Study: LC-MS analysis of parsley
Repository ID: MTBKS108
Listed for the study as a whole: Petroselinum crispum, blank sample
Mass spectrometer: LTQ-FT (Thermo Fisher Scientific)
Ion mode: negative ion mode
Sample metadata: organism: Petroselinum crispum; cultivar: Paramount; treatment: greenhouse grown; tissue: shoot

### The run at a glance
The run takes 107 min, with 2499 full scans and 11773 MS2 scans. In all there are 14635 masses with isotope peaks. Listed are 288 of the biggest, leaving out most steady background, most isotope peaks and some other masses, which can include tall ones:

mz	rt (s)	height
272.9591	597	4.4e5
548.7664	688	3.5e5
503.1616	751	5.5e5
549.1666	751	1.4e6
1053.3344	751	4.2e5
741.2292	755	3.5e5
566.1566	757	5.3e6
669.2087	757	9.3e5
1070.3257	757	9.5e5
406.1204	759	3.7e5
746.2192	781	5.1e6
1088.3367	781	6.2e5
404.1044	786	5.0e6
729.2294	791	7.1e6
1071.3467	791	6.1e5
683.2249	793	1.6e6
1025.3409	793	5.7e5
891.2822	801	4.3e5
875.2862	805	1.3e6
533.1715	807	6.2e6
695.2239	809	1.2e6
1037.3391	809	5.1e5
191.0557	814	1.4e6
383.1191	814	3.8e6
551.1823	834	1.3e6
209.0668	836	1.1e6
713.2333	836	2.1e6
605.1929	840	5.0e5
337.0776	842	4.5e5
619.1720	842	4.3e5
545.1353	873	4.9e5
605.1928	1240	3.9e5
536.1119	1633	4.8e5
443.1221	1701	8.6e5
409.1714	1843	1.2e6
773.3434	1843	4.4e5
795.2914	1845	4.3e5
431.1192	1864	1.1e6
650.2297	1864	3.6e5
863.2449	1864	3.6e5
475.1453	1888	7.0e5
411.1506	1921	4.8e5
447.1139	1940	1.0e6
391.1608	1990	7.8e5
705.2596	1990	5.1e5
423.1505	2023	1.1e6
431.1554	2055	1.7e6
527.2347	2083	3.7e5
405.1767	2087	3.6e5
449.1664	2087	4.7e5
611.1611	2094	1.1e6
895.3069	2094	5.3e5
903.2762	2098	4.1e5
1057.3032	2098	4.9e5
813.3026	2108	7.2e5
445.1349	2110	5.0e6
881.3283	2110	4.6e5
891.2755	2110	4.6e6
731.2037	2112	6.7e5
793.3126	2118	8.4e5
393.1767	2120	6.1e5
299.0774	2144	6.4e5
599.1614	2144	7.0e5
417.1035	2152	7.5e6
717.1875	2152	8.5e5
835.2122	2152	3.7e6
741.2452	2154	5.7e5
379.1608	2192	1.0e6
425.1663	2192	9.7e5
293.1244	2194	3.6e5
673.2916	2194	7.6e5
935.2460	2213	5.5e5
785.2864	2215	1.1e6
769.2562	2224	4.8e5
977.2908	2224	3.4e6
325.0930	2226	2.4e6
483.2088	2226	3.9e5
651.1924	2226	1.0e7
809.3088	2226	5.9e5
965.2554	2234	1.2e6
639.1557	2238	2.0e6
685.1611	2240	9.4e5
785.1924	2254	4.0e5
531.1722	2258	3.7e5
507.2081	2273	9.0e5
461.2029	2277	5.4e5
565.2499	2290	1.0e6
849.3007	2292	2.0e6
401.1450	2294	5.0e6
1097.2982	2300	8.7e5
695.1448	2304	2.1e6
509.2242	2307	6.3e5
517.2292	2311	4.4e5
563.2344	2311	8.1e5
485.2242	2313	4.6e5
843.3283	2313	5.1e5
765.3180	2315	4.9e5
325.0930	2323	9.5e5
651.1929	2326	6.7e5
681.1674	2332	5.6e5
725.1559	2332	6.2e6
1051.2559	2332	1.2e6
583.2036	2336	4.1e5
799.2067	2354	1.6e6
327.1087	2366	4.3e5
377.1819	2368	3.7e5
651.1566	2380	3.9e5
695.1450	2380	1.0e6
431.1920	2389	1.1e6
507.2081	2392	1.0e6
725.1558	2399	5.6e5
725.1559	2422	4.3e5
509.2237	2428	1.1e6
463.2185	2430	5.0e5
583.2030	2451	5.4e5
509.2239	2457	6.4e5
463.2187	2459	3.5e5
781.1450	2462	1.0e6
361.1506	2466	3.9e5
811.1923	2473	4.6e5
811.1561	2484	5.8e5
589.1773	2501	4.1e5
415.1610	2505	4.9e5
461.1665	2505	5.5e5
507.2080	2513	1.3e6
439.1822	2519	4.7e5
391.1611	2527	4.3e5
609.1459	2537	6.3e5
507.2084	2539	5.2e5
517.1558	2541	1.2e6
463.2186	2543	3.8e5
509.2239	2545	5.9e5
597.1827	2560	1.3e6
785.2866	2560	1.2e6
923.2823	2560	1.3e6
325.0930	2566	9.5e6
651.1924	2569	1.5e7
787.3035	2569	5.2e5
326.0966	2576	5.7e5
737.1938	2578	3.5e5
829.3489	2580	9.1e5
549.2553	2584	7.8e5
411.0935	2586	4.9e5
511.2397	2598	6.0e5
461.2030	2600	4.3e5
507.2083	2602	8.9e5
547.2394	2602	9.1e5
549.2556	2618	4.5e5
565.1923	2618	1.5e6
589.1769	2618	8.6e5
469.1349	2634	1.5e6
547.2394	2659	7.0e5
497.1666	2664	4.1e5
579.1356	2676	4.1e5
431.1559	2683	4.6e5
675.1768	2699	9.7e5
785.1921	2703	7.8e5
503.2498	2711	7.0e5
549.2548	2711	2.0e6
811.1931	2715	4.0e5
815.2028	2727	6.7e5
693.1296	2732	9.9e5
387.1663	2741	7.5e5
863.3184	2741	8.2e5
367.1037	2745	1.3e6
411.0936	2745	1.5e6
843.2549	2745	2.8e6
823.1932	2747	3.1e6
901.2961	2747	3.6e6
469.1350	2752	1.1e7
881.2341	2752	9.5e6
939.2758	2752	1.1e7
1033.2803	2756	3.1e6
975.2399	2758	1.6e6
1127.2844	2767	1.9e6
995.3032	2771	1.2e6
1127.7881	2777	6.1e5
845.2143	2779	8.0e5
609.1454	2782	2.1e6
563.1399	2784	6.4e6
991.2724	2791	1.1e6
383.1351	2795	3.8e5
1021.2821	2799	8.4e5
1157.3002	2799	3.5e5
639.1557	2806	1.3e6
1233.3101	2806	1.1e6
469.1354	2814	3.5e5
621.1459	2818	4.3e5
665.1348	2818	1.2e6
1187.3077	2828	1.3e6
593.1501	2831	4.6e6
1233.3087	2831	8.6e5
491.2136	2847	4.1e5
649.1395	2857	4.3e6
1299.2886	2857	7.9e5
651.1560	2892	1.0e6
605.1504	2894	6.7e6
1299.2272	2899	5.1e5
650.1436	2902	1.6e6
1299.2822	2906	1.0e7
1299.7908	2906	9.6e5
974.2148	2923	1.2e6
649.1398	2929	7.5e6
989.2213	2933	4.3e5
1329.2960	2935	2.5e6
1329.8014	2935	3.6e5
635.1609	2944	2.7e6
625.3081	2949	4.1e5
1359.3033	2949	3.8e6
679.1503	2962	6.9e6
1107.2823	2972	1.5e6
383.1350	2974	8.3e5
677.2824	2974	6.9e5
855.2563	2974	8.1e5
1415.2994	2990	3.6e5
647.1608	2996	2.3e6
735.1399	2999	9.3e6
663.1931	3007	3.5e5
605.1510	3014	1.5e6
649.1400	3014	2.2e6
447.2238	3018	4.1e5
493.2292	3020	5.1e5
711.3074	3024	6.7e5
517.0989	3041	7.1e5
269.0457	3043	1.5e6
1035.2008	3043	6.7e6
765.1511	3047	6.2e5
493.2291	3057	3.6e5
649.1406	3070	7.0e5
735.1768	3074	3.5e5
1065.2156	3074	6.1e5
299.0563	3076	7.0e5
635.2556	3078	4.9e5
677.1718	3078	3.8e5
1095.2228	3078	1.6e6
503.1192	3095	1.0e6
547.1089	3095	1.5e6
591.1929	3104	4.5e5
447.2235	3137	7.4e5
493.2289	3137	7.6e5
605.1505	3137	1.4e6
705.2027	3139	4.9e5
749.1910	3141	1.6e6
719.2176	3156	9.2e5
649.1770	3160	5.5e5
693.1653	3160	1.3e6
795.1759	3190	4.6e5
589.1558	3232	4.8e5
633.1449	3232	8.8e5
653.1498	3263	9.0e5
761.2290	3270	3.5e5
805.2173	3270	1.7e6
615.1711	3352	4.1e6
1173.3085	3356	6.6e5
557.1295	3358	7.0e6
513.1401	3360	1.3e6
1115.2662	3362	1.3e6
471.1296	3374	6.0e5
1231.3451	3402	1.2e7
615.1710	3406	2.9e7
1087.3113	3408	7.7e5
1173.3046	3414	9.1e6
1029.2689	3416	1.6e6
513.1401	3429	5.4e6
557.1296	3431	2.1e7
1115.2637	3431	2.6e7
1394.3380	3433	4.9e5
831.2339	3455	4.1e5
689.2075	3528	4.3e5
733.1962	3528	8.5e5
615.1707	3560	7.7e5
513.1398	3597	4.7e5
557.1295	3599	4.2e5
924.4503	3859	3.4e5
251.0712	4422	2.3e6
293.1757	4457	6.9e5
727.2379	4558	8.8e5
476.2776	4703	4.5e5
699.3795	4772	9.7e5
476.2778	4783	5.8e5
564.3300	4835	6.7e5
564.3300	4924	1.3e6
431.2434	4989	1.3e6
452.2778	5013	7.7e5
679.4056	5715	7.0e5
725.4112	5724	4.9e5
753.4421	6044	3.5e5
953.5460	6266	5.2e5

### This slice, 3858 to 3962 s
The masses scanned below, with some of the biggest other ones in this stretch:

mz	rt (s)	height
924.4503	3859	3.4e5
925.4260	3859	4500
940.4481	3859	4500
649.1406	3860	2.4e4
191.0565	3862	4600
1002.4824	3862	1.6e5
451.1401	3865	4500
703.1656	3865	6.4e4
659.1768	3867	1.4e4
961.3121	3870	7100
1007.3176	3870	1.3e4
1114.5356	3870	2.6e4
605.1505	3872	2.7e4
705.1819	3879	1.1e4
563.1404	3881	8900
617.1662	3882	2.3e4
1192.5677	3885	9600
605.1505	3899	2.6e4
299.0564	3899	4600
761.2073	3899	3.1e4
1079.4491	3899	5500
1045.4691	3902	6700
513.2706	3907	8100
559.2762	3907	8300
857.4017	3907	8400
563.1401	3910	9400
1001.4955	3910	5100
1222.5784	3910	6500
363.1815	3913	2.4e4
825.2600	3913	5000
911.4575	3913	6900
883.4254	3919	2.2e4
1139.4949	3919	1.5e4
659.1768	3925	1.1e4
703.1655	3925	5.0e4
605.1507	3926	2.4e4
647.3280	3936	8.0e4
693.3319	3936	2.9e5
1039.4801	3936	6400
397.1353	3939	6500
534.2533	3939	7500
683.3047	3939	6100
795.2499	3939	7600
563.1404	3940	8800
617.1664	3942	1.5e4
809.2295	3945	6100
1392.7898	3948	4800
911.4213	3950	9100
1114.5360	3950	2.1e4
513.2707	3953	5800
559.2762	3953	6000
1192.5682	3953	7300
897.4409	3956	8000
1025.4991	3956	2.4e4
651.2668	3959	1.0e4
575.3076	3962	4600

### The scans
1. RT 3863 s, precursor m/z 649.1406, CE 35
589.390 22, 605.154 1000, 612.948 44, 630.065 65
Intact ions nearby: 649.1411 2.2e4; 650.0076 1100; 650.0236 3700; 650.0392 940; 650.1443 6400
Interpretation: Formula candidates: C29H29O17- 0.69. The first would be C29H30O17 as [M-H]-.

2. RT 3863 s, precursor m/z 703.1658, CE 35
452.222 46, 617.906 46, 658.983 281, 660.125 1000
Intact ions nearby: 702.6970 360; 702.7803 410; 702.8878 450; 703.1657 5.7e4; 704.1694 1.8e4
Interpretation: Formula candidates: C28H32FN2O18- 0.64; C28H35N2O17S- 0.36. The first would be C28H33FN2O18 as [M-H]-.

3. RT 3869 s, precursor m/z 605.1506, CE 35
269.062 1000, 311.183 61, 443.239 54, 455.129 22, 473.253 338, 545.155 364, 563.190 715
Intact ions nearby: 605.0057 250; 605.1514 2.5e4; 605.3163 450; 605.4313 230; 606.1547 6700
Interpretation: Tentative composition C28H29O15-. This scan alone may not settle the call.

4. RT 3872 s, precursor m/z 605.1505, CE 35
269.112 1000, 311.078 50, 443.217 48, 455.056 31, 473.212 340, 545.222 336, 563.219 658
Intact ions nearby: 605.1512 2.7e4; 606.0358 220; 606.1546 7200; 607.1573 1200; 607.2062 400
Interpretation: Tentative composition C28H29O15-. This scan alone may not settle the call. Much of the strong signal is not assigned to this ion.

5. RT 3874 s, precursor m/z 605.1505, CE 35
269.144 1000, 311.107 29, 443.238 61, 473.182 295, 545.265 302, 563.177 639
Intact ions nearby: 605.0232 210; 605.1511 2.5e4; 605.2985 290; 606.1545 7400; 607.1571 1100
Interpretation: Tentative composition C28H29O15-. This scan alone may not settle the call. Much of the strong signal is not assigned to this ion.

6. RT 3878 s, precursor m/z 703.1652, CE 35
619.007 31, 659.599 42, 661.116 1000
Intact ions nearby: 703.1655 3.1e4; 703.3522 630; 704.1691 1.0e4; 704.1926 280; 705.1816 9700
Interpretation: Formula candidates: C29H36O18P- 0.30.

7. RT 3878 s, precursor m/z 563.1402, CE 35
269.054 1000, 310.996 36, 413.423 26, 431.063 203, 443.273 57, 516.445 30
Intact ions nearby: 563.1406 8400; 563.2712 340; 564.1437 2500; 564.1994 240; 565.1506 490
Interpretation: Tentative composition C26H27O14-. This scan alone may not settle the call.

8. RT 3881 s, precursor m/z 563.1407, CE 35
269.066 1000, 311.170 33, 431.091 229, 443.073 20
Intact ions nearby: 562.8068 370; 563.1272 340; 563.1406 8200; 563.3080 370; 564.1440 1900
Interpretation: Tentative composition C26H27O14-. This scan alone may not settle the call.
Fragment ions:
  269.066: C12H13O7-
Chance of each structure for C26H28O14 [M-H]-:
  16% Apiin, O=c1cc(-c2ccc(O)cc2)oc2cc(OC3OC(CO)C(O)C(O)C3OC3OCC(O)(CO)C3O)cc(O)c12
  4% Schaftoside, O=c1cc(-c2ccc(O)cc2)oc2c(C3OCC(O)C(O)C3O)c(O)c(C3OC(CO)C(O)C(O)C3O)c(O)c12
  80% not listed

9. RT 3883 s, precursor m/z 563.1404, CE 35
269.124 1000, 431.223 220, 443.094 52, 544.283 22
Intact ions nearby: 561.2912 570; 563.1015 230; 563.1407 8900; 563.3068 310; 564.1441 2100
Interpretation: Tentative composition C26H27O14-. This scan alone may not settle the call.

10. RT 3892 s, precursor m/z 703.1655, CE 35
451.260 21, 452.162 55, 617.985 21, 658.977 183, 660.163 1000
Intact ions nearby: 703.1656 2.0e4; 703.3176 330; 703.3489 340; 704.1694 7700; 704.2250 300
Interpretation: Formula candidates: C28H35N2O17S- 0.32.

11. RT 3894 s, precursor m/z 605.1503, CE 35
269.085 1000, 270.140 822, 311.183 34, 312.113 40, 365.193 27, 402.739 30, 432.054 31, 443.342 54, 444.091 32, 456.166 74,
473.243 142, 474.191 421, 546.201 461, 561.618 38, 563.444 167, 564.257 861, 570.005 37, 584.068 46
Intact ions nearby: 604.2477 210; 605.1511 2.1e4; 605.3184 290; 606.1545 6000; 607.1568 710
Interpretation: Tentative composition C28H29O15-. Much of the strong signal is not assigned to this ion.

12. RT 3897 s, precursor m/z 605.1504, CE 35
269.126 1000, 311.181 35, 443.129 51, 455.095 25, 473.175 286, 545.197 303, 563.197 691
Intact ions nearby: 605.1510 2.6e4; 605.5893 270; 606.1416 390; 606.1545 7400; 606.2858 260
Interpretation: Tentative composition C28H29O15-. This scan alone may not settle the call. Much of the strong signal is not assigned to this ion.

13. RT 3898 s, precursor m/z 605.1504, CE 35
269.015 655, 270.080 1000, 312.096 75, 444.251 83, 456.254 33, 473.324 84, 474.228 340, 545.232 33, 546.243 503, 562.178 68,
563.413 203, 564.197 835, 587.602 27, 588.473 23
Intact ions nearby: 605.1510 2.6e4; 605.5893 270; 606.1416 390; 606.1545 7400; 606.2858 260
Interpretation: Tentative composition C28H29O15-. This scan alone may not settle the call. Much of the strong signal is not assigned to this ion.

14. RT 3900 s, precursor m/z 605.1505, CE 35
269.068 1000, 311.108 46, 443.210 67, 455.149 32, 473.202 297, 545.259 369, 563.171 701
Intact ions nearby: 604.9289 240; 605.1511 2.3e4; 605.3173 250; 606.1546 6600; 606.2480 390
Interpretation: Tentative composition C28H29O15-. Much of the strong signal is not assigned to this ion.

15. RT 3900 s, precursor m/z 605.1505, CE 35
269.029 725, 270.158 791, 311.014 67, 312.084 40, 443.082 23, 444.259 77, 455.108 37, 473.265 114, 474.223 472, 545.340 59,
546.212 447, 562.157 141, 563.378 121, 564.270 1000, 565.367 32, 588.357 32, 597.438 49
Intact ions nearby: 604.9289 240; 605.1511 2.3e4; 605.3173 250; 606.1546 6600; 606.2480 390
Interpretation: Tentative composition C28H29O15-. This scan alone may not settle the call. Much of the strong signal is not assigned to this ion.

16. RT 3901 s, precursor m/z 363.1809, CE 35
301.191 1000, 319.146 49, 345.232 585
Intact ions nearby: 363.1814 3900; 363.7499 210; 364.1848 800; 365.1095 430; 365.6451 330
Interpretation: Tentative composition C20H27O6-. This scan alone may not settle the call. Much of the strong signal is not assigned to this ion.

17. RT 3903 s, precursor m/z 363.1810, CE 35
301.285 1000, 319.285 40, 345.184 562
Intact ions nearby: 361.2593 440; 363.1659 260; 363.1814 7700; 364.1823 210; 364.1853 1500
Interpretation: Tentative composition C20H27O6-. Much of the strong signal is not assigned to this ion.

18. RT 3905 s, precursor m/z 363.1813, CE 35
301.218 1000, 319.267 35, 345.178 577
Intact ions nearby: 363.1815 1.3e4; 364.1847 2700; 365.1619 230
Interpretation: Tentative composition C20H27O6-. Much of the strong signal is not assigned to this ion.

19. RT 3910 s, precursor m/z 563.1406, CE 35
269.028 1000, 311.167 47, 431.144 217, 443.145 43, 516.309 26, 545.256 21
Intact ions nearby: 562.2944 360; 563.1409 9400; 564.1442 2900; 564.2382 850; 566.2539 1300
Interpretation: Ion formula C26H27O14-; adduct and structure open. This scan alone may not settle the call.

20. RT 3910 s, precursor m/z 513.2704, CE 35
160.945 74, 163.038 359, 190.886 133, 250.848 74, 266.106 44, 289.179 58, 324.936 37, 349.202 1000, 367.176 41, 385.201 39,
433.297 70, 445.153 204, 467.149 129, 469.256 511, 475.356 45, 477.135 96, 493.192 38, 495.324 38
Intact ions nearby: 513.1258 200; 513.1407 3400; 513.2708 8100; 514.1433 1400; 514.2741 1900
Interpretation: Tentative composition C26H41O10-. Much of the strong signal is not assigned to this ion.

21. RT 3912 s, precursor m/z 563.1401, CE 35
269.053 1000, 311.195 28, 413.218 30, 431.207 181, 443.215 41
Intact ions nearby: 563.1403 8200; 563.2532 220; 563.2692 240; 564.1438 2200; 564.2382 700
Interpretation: C26H27O14-; most likely C26H28O14 as [M-H]-. No structure assigned.
Fragment ions:
  269.053: C8H13O10-
Chance of each structure for C26H28O14 [M-H]-:
  20% Apiin, O=c1cc(-c2ccc(O)cc2)oc2cc(OC3OC(CO)C(O)C(O)C3OC3OCC(O)(CO)C3O)cc(O)c12
  80% not listed

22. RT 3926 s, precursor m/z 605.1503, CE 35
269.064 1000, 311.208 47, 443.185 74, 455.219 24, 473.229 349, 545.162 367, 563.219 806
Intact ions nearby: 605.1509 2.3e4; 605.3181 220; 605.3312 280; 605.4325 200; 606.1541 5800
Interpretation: Tentative composition C28H29O15-. This scan alone may not settle the call.

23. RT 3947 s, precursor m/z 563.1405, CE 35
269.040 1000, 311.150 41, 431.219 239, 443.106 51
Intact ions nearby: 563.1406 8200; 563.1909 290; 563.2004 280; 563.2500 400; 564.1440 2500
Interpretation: Ion formula C26H27O14-; adduct and structure open. This scan alone may not settle the call.
Chance of each structure for C26H28O14 [M-H]-:
  12% Apiin, O=c1cc(-c2ccc(O)cc2)oc2cc(OC3OC(CO)C(O)C(O)C3OC3OCC(O)(CO)C3O)cc(O)c12
  3% O=c1cc(-c2ccc(O)cc2)oc2cc(OC3OC(CO)C(OC4OCC(O)(CO)C4O)C(O)C3O)cc(O)c12
  85% not listed

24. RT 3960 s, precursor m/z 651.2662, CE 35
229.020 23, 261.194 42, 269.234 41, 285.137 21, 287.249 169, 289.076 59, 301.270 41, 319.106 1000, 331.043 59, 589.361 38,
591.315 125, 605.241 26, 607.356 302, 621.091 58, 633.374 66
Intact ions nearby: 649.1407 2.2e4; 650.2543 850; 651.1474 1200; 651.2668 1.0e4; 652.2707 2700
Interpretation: Tentative composition C32H43O14-. This scan alone may not settle the call.

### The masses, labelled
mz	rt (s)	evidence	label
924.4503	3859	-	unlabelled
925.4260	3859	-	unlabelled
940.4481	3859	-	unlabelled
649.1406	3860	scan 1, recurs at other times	unlabelled (perhaps background, or a peak's tail)
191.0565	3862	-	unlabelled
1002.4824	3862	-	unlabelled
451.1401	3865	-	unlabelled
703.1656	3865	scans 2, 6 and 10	unlabelled
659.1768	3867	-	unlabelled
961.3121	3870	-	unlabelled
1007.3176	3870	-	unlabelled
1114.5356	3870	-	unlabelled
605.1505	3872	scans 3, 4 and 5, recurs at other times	tentatively C28H29O15- (perhaps background, or a peak's tail)
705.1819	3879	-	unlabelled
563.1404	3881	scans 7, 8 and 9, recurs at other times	tentatively C26H27O14- (perhaps background, or a peak's tail)
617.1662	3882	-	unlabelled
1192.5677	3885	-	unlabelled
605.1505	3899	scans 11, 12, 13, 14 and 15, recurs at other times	tentatively C28H29O15- (the spectrum may be mixed) (perhaps background, or a peak's tail)
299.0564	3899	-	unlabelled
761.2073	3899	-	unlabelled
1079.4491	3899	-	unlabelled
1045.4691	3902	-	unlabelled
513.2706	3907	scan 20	tentatively C26H41O10- (the spectrum may be mixed)
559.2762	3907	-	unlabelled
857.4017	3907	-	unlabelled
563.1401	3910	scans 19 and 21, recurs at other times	probably C26H28O14 [M-H]- (perhaps background, or a peak's tail)
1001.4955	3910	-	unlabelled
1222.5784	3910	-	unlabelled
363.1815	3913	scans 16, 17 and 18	tentatively C20H27O6- (the spectrum may be mixed)
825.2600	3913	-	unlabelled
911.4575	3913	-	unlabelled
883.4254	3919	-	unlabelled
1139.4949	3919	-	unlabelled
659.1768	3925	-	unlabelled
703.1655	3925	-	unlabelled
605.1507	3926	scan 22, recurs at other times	tentatively C28H29O15- (perhaps background, or a peak's tail)
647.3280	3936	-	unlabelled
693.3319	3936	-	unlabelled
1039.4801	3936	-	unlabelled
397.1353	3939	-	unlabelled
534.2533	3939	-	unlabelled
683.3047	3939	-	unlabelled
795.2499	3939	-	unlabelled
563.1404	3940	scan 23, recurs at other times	probably C26H27O14- (perhaps background, or a peak's tail)
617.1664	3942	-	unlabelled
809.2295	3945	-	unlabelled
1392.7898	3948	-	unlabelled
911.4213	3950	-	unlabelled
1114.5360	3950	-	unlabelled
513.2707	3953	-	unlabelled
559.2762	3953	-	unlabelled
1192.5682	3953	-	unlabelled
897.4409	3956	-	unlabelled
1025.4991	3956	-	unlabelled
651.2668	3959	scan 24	tentatively C32H43O14-
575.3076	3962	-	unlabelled